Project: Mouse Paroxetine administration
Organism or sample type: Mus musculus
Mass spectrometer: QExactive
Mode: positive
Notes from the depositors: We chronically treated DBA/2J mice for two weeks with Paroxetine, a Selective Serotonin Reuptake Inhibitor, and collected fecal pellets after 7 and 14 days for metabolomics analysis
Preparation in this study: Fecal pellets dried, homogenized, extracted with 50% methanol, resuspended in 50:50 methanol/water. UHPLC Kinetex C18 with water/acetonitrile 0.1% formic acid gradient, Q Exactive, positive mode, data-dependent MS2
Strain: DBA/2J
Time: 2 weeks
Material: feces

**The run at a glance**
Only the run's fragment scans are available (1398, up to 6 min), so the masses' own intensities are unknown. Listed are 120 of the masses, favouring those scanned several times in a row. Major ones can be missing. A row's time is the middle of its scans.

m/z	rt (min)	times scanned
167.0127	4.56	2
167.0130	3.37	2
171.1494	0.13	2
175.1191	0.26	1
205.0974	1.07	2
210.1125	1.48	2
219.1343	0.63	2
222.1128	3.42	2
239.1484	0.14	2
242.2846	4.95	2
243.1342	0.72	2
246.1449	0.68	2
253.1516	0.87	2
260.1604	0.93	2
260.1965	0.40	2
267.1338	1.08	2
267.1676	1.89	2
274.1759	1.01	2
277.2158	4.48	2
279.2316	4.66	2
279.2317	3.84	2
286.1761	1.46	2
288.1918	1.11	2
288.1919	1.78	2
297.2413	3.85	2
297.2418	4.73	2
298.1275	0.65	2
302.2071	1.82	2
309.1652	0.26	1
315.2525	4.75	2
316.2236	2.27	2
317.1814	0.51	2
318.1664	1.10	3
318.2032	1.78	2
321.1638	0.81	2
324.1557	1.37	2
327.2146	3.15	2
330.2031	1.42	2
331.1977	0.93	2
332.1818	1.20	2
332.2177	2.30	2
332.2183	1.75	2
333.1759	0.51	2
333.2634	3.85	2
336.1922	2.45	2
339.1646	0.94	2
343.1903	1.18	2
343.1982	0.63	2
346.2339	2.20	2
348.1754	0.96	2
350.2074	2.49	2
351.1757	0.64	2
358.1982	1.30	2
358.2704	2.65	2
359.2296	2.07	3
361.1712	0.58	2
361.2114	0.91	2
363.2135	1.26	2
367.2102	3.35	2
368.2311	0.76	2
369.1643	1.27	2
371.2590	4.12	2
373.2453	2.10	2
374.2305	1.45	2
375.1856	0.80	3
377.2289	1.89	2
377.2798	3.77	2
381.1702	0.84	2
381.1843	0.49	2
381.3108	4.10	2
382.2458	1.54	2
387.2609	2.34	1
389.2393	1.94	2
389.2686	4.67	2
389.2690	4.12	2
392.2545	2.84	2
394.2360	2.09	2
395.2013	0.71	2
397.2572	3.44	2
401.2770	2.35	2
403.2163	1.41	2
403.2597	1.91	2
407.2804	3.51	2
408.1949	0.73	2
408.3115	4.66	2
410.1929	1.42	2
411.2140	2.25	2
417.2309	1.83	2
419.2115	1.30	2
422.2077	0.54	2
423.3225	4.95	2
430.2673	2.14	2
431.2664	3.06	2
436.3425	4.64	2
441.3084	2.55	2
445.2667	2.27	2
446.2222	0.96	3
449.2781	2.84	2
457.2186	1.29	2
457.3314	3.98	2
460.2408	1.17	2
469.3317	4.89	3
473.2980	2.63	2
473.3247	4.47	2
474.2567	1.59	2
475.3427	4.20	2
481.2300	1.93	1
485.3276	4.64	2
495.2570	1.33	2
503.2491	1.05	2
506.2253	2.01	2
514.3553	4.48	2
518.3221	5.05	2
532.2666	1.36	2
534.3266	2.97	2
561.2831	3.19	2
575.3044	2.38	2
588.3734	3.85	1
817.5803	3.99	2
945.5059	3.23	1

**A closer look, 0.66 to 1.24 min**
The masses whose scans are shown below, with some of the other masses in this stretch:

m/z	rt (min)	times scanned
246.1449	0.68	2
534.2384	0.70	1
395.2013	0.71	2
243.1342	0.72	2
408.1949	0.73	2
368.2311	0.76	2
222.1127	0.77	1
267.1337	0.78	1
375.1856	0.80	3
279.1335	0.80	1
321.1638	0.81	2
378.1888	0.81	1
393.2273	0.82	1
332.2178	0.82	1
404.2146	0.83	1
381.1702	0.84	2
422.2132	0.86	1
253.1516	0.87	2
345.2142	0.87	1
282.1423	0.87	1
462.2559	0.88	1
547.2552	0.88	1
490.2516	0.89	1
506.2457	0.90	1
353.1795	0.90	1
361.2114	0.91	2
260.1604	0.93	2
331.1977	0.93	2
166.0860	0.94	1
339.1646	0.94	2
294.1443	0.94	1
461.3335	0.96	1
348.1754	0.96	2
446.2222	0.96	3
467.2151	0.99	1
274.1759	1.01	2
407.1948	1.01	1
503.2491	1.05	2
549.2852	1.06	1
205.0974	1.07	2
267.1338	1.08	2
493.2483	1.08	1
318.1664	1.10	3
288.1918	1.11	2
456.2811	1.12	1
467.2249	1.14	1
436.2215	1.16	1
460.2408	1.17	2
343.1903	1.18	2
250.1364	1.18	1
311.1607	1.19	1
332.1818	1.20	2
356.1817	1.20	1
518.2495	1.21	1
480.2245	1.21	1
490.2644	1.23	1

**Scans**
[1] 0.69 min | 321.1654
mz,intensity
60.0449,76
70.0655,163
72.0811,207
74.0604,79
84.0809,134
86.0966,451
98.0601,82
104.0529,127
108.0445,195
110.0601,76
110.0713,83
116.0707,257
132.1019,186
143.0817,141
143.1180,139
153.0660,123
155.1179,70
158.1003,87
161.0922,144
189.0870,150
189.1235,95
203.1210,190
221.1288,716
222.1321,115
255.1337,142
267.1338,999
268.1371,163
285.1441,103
Ion C13H25N2O7+, likely [M+H]+ of C13H24N2O7; structure open. A better scan would help confirm this.
Annotated peaks:
- 60.0449 = C2H6NO+
- 70.0655 = C4H8N+
- 72.0811 = C4H10N+
- 74.0604 = C3H8NO+
- 84.0809 = C5H10N+
- 86.0966 = C5H12N+
- 98.0601 = C5H8NO+
- 108.0445 = C6H6NO+
- 110.0601 = C6H8NO+
- 116.0707 = C5H10NO2+
- 132.1019 = C6H14NO2+
- 143.0817 = C6H11N2O2+
- 143.1180 = C7H15N2O+
- 153.0660 = C7H9N2O2+
- 155.1179 = C8H15N2O+
- 161.0922 = C6H13N2O3+
- 189.0870 = C7H13N2O4+
- 189.1235 = C8H17N2O3+
- 221.1288 = C12H17N2O2+
- 255.1337 = C12H19N2O4+
- 267.1338 = C13H19N2O4+
- 285.1441 = C13H21N2O5+

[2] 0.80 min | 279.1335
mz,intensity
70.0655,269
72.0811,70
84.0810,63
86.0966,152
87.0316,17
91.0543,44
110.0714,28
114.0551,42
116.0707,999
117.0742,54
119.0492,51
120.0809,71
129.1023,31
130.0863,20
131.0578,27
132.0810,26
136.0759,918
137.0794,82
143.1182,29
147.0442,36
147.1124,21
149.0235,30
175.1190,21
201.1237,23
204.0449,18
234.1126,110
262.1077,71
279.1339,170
Putatively tyrosyl-proline (C14H18N2O4, [M+H]+): NC(Cc1ccc(O)cc1)C(=O)N1CCCC1C(=O)O. Belongs to Organic acids and derivatives / Carboxylic acids and derivatives.
Annotated peaks:
- 70.0655 = C4H8N+ pyrrolinium (proline/pyrrolidine immonium)
- 72.0811 = C4H10N+
- 84.0810 = C5H10N+
- 86.0966 = C5H12N+
- 91.0543 = C7H7+ benzyl/tropylium
- 114.0551 = C5H8NO2+ (piece *N1CCCC1C(=O)O)
- 116.0707 = C5H10NO2+ (piece *N1CCCC1C(=O)O)
- 119.0492 = C8H7O+
- 132.0810 = C9H10N+
- 136.0759 = C8H10NO+ tyrosine immonium
- 147.0442 = C9H7O2+
- 234.1126 = C13H16NO3+
- 262.1077 = C14H16NO4+
- 279.1339 = precursor

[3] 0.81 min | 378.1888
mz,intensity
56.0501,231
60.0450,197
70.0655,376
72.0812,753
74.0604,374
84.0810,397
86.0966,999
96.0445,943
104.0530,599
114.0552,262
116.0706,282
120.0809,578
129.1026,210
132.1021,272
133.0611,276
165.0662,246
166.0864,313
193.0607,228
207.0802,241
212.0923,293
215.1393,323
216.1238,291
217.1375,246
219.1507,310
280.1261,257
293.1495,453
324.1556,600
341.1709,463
Precursor loses 3 H2O to 324.1556. Low-mass fragments fit 116.0706 C5H10NO2+, 114.0552 C5H8NO2+, 86.0966 C5H12N+, 84.0810 C5H10N+, 74.0604 C3H8NO+, 72.0812 C4H10N+, 70.0655 C4H8N+, 60.0450 C2H6NO+, 56.0501 C3H6N+. Often a marker: 86.0966 (leucine or isoleucine immonium), 84.0810 (lysine or pipecolate immonium), 70.0655 (proline immonium); isomers are possible. No formula scored well. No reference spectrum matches.

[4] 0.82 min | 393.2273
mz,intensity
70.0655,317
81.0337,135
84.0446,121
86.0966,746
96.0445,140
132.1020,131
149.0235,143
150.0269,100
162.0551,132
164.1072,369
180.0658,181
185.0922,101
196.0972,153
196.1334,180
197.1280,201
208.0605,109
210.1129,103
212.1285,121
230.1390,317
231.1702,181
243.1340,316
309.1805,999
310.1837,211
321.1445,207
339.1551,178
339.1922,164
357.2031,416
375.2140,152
Low-mass fragments fit 86.0966 C5H12N+, 84.0446 C4H6NO+, 70.0655 C4H8N+. Often a marker: 86.0966 (leucine or isoleucine immonium), 70.0655 (proline immonium); isomers are possible. No formula scored well. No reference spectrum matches.

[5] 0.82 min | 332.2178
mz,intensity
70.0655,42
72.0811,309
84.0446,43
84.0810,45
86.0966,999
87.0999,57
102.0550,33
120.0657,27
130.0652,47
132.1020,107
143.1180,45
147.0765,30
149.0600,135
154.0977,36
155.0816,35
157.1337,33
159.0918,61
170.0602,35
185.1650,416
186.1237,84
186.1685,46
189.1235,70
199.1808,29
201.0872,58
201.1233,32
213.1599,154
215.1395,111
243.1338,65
Ion C15H30N3O5+, likely [M+H]+ of C15H29N3O5; structure open.
Annotated peaks:
- 70.0655 = C4H8N+
- 72.0811 = C4H10N+
- 84.0446 = C4H6NO+
- 84.0810 = C5H10N+
- 86.0966 = C5H12N+
- 130.0652 = C9H8N+
- 132.1020 = C6H14NO2+
- 143.1180 = C7H15N2O+
- 149.0600 = C9H9O2+
- 159.0918 = C10H11N2+
- 185.1650 = C10H21N2O+
- 186.1237 = C8H16N3O2+
- 189.1235 = C8H17N2O3+
- 201.0872 = C8H13N2O4+
- 213.1599 = C11H21N2O2+
- 215.1395 = C10H19N2O3+
- 243.1338 = C11H19N2O4+

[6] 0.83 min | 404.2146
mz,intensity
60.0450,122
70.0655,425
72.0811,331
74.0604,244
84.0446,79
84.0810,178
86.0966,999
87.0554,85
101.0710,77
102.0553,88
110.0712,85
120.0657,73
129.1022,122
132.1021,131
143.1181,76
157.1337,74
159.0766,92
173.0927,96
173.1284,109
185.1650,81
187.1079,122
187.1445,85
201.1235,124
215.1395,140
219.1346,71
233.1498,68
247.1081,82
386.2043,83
Low-mass fragments fit 102.0553 C4H8NO2+, 101.0710 C4H9N2O+, 87.0554 C3H7N2O+, 86.0966 C5H12N+, 84.0810 C5H10N+, 84.0446 C4H6NO+, 74.0604 C3H8NO+, 72.0811 C4H10N+, 70.0655 C4H8N+, 60.0450 C2H6NO+. Often a marker: 86.0966 (leucine or isoleucine immonium), 84.0810 (lysine or pipecolate immonium), 70.0655 (proline immonium); isomers are possible. Tentative formulas, best first: C16H30N5O7+ 0.30. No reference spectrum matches.

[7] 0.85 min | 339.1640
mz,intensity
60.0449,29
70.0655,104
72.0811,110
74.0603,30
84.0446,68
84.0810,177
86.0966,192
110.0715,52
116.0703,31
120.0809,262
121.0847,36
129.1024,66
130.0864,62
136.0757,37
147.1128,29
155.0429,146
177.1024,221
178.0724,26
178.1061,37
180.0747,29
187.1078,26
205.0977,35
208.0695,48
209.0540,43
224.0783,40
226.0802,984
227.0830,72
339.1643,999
Ion C13H24N4NaO5+, likely [M+Na]+ of C13H24N4O5; structure open.
Annotated peaks:
- 70.0655 = C4H8N+
- 72.0811 = C4H10N+
- 84.0446 = C4H6NO+
- 84.0810 = C5H10N+
- 86.0966 = C5H12N+
- 110.0715 = C5H8N3+
- 130.0864 = C6H12NO2+
- 155.0429 = C4H8N2NaO3+
- 177.1024 = C10H13N2O+
- 208.0695 = C7H11N3NaO3+
- 209.0540 = C7H10N2NaO4+
- 226.0802 = C7H13N3NaO4+
- 339.1643 = precursor

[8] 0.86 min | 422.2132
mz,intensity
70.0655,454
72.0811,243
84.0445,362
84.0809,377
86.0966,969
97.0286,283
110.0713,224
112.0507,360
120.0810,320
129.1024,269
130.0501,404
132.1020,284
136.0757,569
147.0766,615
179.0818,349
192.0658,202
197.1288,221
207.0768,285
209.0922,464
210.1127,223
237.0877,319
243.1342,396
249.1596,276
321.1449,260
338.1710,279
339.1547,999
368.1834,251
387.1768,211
Precursor loses H2O + NH3 to 387.1768, 3 H2O to 368.1834. Low-mass fragments fit 130.0501 C5H8NO3+, 86.0966 C5H12N+, 84.0809 C5H10N+, 84.0445 C4H6NO+, 72.0811 C4H10N+, 70.0655 C4H8N+. Often a marker: 86.0966 (leucine or isoleucine immonium), 84.0809 (lysine or pipecolate immonium), 84.0445 (glutamate or glutamine fragment); isomers are possible. No formula scored well. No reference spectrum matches.

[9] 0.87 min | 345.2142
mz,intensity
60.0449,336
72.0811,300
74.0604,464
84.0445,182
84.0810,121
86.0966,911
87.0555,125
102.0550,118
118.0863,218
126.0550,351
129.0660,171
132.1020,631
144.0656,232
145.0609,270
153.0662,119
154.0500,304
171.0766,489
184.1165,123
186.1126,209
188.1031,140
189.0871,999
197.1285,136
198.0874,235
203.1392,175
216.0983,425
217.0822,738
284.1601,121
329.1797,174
Ion C15H29N4O5+, likely [M+H]+ of C15H28N4O5; structure open. A better scan would help confirm this.
Annotated peaks:
- 60.0449 = C2H6NO+
- 72.0811 = C4H10N+
- 74.0604 = C3H8NO+
- 84.0445 = C4H6NO+
- 84.0810 = C5H10N+
- 86.0966 = C5H12N+
- 87.0555 = C3H7N2O+
- 102.0550 = C4H8NO2+
- 118.0863 = C5H12NO2+
- 126.0550 = C6H8NO2+
- 129.0660 = C5H9N2O2+
- 132.1020 = C6H14NO2+
- 144.0656 = C6H10NO3+
- 145.0609 = C5H9N2O3+
- 153.0662 = C7H9N2O2+
- 154.0500 = C7H8NO3+
- 171.0766 = C7H11N2O3+
- 186.1126 = C9H16NO3+
- 188.1031 = C7H14N3O3+
- 189.0871 = C7H13N2O4+
- 197.1285 = C10H17N2O2+
- 198.0874 = C8H12N3O3+
- 203.1392 = C9H19N2O3+
- 216.0983 = C8H14N3O4+
- 217.0822 = C8H13N2O5+
- 284.1601 = C13H22N3O4+
Ranked candidates for C15H28N4O5 [M+H]+:
- Gln-Val-Val, CC(C)C(NC(=O)C(NC(=O)C(N)CCC(N)=O)C(C)C)C(=O)O: 0.31
- other: 0.69

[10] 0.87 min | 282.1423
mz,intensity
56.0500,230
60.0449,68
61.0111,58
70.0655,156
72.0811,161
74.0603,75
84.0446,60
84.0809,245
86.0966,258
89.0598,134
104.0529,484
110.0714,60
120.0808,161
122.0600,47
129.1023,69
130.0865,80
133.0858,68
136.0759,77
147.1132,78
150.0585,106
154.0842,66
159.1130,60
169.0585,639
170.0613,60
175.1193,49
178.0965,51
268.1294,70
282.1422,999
Ion C11H21N3NaO4+, likely [M+Na]+ of C11H21N3O4; structure open.
Annotated peaks:
- 56.0500 = C3H6N+
- 60.0449 = C2H6NO+
- 70.0655 = C4H8N+
- 72.0811 = C4H10N+
- 74.0603 = C3H8NO+
- 84.0446 = C4H6NO+
- 84.0809 = C5H10N+
- 86.0966 = C5H12N+
- 89.0598 = C4H9O2+
- 110.0714 = C5H8N3+
- 122.0600 = C7H8NO+
- 130.0865 = C6H12NO2+
- 133.0858 = C6H13O3+
- 136.0759 = C8H10NO+
- 147.1132 = C6H15N2O2+
- 154.0842 = C6H13NNaO2+
- 159.1130 = C7H15N2O2+
- 169.0585 = C5H10N2NaO3+
- 282.1422 = precursor

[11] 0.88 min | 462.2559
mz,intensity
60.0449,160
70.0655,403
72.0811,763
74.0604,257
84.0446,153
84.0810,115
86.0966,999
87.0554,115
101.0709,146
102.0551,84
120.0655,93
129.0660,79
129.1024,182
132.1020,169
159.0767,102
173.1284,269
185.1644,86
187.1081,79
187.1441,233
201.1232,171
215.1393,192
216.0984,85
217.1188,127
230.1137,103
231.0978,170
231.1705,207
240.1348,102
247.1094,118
Low-mass fragments fit 102.0551 C4H8NO2+, 101.0709 C4H9N2O+, 87.0554 C3H7N2O+, 86.0966 C5H12N+, 84.0810 C5H10N+, 84.0446 C4H6NO+, 74.0604 C3H8NO+, 72.0811 C4H10N+, 70.0655 C4H8N+, 60.0449 C2H6NO+. Often a marker: 86.0966 (leucine or isoleucine immonium), 84.0446 (glutamate or glutamine fragment), 70.0655 (proline immonium); isomers are possible. No formula scored well. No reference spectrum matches.

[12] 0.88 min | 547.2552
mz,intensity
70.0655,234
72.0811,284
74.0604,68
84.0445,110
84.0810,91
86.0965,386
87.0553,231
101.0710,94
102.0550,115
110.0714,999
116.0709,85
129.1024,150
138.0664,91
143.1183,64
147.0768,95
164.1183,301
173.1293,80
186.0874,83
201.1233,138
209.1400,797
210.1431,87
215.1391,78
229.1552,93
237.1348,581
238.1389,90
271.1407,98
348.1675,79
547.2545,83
Ion C25H35N6O8+, likely [M+H]+ of C25H34N6O8; structure open. A better scan would help confirm this.
Annotated peaks:
- 70.0655 = C4H8N+
- 72.0811 = C4H10N+
- 74.0604 = C3H8NO+
- 84.0445 = C4H6NO+
- 84.0810 = C5H10N+
- 86.0965 = C5H12N+
- 87.0553 = C3H7N2O+
- 101.0710 = C4H9N2O+
- 102.0550 = C4H8NO2+
- 110.0714 = C5H8N3+
- 116.0709 = C5H10NO2+
- 138.0664 = C6H8N3O+
- 143.1183 = C7H15N2O+
- 147.0768 = C5H11N2O3+
- 164.1183 = C9H14N3+
- 173.1293 = C8H17N2O2+
- 186.0874 = C7H12N3O3+
- 201.1233 = C9H17N2O3+
- 209.1400 = C10H17N4O+
- 215.1391 = C10H19N2O3+
- 229.1552 = C11H21N2O3+
- 547.2545 = precursor
Ranked candidates for C25H34N6O8 [M+H]+:
- CC(C)C(NC(=O)C(N)Cc1cnc[nH]1)C(=O)NC(CCC(=O)O)C(=O)NC(Cc1ccc(O)cc1)C(=O)O (in silico): 0.11
- other: 0.89

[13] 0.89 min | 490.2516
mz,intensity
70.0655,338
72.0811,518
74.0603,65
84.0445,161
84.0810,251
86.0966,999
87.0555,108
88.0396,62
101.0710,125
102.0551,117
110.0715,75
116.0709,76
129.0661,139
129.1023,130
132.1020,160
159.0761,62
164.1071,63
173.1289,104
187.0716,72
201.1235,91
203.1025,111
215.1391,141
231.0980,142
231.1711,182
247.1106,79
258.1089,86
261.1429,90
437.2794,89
Ion C20H36N5O9+, likely [M+H]+ of C20H35N5O9; structure open. A better scan would help confirm this.
Annotated peaks:
- 70.0655 = C4H8N+
- 72.0811 = C4H10N+
- 74.0603 = C3H8NO+
- 84.0445 = C4H6NO+
- 84.0810 = C5H10N+
- 86.0966 = C5H12N+
- 87.0555 = C3H7N2O+
- 88.0396 = C3H6NO2+
- 101.0710 = C4H9N2O+
- 102.0551 = C4H8NO2+
- 110.0715 = C5H8N3+
- 116.0709 = C5H10NO2+
- 129.0661 = C5H9N2O2+
- 132.1020 = C6H14NO2+
- 159.0761 = C6H11N2O3+
- 164.1071 = C10H14NO+
- 173.1289 = C8H17N2O2+
- 187.0716 = C7H11N2O4+
- 201.1235 = C9H17N2O3+
- 203.1025 = C8H15N2O4+
- 215.1391 = C10H19N2O3+
- 231.0980 = C9H15N2O5+
- 231.1711 = C11H23N2O3+
- 258.1089 = C10H16N3O5+

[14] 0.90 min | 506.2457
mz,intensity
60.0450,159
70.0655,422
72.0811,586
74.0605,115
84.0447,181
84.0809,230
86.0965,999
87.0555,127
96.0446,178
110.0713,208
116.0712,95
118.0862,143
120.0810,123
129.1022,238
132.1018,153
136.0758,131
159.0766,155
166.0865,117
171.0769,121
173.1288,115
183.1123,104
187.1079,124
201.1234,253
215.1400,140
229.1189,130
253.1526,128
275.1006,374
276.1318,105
Low-mass fragments fit 118.0862 C5H12NO2+, 116.0712 C5H10NO2+, 87.0555 C3H7N2O+, 86.0965 C5H12N+, 84.0809 C5H10N+, 84.0447 C4H6NO+, 74.0605 C3H8NO+, 72.0811 C4H10N+, 70.0655 C4H8N+, 60.0450 C2H6NO+. Often a marker: 86.0965 (leucine or isoleucine immonium), 84.0809 (lysine or pipecolate immonium), 84.0447 (glutamate or glutamine fragment); isomers are possible. No formula scored well. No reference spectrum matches.

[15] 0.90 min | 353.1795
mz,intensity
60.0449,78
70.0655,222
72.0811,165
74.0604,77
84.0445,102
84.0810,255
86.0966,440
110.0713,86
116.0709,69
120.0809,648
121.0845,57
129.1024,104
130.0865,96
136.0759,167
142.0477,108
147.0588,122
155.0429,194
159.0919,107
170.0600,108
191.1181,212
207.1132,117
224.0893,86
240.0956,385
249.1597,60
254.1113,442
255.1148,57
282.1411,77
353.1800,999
Low-mass fragments fit 159.0919 C10H11N2+, 116.0709 C5H10NO2+, 86.0966 C5H12N+, 84.0810 C5H10N+, 84.0445 C4H6NO+, 74.0604 C3H8NO+, 72.0811 C4H10N+, 70.0655 C4H8N+, 60.0449 C2H6NO+. Often a marker: 159.0919 (tryptophan immonium), 86.0966 (leucine or isoleucine immonium), 84.0810 (lysine or pipecolate immonium); isomers are possible. Tentative formulas, best first: C14H26N4NaO5+ 0.11. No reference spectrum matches.

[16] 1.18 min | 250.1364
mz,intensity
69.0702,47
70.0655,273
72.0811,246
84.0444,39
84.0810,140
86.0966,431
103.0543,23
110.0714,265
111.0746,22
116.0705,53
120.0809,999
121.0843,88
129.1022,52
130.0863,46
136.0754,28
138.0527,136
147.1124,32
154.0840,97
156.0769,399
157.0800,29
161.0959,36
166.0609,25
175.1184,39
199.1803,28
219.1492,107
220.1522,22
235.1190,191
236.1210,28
Low-mass fragments fit 86.0966 C5H12N+, 84.0810 C5H10N+, 72.0811 C4H10N+, 70.0655 C4H8N+. Often a marker: 86.0966 (leucine or isoleucine immonium), 70.0655 (proline immonium); isomers are possible. No formula scored well. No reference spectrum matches.

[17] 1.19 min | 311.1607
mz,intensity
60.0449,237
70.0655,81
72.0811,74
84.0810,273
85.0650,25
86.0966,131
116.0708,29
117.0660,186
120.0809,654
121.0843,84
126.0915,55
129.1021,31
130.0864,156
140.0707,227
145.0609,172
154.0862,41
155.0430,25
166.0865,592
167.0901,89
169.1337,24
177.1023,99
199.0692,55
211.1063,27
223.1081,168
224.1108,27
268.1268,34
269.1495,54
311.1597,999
Ion C15H23N2O5+, likely [M+H]+ of C15H22N2O5; structure open.
Annotated peaks:
- 60.0449 = C2H6NO+
- 70.0655 = C4H8N+
- 72.0811 = C4H10N+
- 84.0810 = C5H10N+
- 86.0966 = C5H12N+
- 116.0708 = C5H10NO2+
- 117.0660 = C4H9N2O2+
- 126.0915 = C7H12NO+
- 130.0864 = C6H12NO2+
- 140.0707 = C7H10NO2+
- 145.0609 = C5H9N2O3+
- 154.0862 = C8H12NO2+
- 166.0865 = C9H12NO2+
- 177.1023 = C10H13N2O+
- 223.1081 = C11H15N2O3+
- 269.1495 = C13H21N2O4+
- 311.1597 = precursor

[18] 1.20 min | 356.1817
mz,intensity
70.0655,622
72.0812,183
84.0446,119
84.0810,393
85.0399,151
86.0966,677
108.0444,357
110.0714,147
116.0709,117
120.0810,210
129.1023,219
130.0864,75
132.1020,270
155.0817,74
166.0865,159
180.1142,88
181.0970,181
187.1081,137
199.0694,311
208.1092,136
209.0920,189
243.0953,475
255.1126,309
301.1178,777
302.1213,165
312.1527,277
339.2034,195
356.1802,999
Ion C14H27N3NaO6+, likely [M+Na]+ of C14H27N3O6; structure open.
Annotated peaks:
- 70.0655 = C4H8N+
- 72.0812 = C4H10N+
- 84.0446 = C4H6NO+
- 84.0810 = C5H10N+
- 85.0399 = C3H5N2O+
- 86.0966 = C5H12N+
- 108.0444 = C6H6NO+
- 110.0714 = C5H8N3+
- 116.0709 = C5H10NO2+
- 130.0864 = C6H12NO2+
- 132.1020 = C6H14NO2+
- 155.0817 = C7H11N2O2+
- 166.0865 = C9H12NO2+
- 180.1142 = C9H14N3O+
- 181.0970 = C9H13N2O2+
- 187.1081 = C8H15N2O3+
- 199.0694 = C6H12N2NaO4+
- 243.0953 = C8H16N2NaO5+
- 312.1527 = C12H23N3NaO5+
- 356.1802 = precursor

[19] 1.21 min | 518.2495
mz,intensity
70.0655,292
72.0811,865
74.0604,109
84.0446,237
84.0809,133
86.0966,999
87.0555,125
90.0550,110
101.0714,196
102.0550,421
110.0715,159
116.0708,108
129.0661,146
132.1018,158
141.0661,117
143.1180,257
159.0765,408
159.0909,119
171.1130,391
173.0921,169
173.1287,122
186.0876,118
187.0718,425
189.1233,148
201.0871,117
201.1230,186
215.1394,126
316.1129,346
Ion C21H36N5O10+, likely [M+H]+ of C21H35N5O10; structure open. A better scan would help confirm this.
Annotated peaks:
- 70.0655 = C4H8N+
- 72.0811 = C4H10N+
- 74.0604 = C3H8NO+
- 84.0446 = C4H6NO+
- 84.0809 = C5H10N+
- 86.0966 = C5H12N+
- 87.0555 = C3H7N2O+
- 90.0550 = C3H8NO2+
- 101.0714 = C4H9N2O+
- 102.0550 = C4H8NO2+
- 110.0715 = C5H8N3+
- 116.0708 = C5H10NO2+
- 129.0661 = C5H9N2O2+
- 132.1018 = C6H14NO2+
- 141.0661 = C6H9N2O2+
- 143.1180 = C7H15N2O+
- 159.0765 = C6H11N2O3+
- 159.0909 = C10H11N2+
- 171.1130 = C8H15N2O2+
- 173.0921 = C7H13N2O3+
- 173.1287 = C8H17N2O2+
- 186.0876 = C7H12N3O3+
- 187.0718 = C7H11N2O4+
- 189.1233 = C8H17N2O3+
- 201.0871 = C8H13N2O4+
- 201.1230 = C9H17N2O3+
- 215.1394 = C10H19N2O3+
- 316.1129 = C12H18N3O7+

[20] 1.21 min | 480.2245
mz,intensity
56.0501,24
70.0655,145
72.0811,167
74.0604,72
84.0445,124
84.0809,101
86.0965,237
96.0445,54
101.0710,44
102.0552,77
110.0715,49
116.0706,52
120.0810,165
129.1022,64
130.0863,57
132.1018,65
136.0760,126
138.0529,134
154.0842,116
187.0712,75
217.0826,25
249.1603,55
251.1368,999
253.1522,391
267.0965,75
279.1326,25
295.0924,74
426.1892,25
Low-mass fragments fit 116.0706 C5H10NO2+, 102.0552 C4H8NO2+, 86.0965 C5H12N+, 84.0809 C5H10N+, 84.0445 C4H6NO+, 74.0604 C3H8NO+, 72.0811 C4H10N+, 70.0655 C4H8N+. Often a marker: 86.0965 (leucine or isoleucine immonium); isomers are possible. No formula scored well. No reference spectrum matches.

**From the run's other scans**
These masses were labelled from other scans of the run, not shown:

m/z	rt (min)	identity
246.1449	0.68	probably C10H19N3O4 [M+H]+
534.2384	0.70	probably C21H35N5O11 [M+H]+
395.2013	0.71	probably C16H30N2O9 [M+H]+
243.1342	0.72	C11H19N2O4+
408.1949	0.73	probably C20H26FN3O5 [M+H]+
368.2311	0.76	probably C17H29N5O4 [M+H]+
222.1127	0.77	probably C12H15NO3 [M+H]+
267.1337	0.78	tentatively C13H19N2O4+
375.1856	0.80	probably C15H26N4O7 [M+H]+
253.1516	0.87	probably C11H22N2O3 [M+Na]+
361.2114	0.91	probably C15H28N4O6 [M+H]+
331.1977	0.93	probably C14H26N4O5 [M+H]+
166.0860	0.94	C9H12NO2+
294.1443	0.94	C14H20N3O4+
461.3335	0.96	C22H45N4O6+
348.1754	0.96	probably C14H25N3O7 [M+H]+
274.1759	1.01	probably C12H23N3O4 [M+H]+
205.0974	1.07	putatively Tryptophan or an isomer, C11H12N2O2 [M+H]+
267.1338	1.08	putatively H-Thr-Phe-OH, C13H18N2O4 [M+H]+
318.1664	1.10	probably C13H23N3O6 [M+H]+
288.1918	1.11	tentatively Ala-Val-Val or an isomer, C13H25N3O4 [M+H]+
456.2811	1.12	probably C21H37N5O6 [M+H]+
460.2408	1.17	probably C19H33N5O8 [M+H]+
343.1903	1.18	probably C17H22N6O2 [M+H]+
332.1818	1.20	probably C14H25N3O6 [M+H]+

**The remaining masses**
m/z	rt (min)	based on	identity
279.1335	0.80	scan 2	putatively tyrosyl-proline, C14H18N2O4 [M+H]+
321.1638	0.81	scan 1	probably C13H24N2O7 [M+H]+
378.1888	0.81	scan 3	not assigned
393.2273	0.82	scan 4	not assigned
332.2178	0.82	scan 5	probably C15H29N3O5 [M+H]+
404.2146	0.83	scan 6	not assigned
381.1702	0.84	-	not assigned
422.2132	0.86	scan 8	not assigned
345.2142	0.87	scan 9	probably C15H28N4O5 [M+H]+
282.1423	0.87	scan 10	probably C11H21N3O4 [M+Na]+
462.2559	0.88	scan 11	not assigned
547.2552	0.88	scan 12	probably C25H34N6O8 [M+H]+
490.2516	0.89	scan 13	probably C20H35N5O9 [M+H]+
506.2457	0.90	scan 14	not assigned
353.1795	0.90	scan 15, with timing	probably [M+Na]+ of the molecule that gives 331.1977 (C14H26N4O5)
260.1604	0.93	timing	probably [M+H]+ of the molecule that gives 282.1423 (C11H21N3O4)
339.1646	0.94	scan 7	probably C13H24N4O5 [M+Na]+
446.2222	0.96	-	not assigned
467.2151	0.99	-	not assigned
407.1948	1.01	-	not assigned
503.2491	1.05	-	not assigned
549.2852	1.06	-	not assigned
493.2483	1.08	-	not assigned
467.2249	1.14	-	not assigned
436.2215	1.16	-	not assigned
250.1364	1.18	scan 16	not assigned
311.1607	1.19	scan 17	probably C15H22N2O5 [M+H]+
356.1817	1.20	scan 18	probably C14H27N3O6 [M+Na]+
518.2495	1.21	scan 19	probably C21H35N5O10 [M+H]+
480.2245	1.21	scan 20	not assigned
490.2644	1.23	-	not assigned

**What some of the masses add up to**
- At 0.87 min, 2 masses probably come from one molecule, C11H21N3O4: 282.1423 [M+Na]+ and 260.1604 [M+H]+.
- At 0.93 min, 2 masses probably come from one molecule, C14H26N4O5: 331.1977 [M+H]+ and 353.1795 [M+Na]+.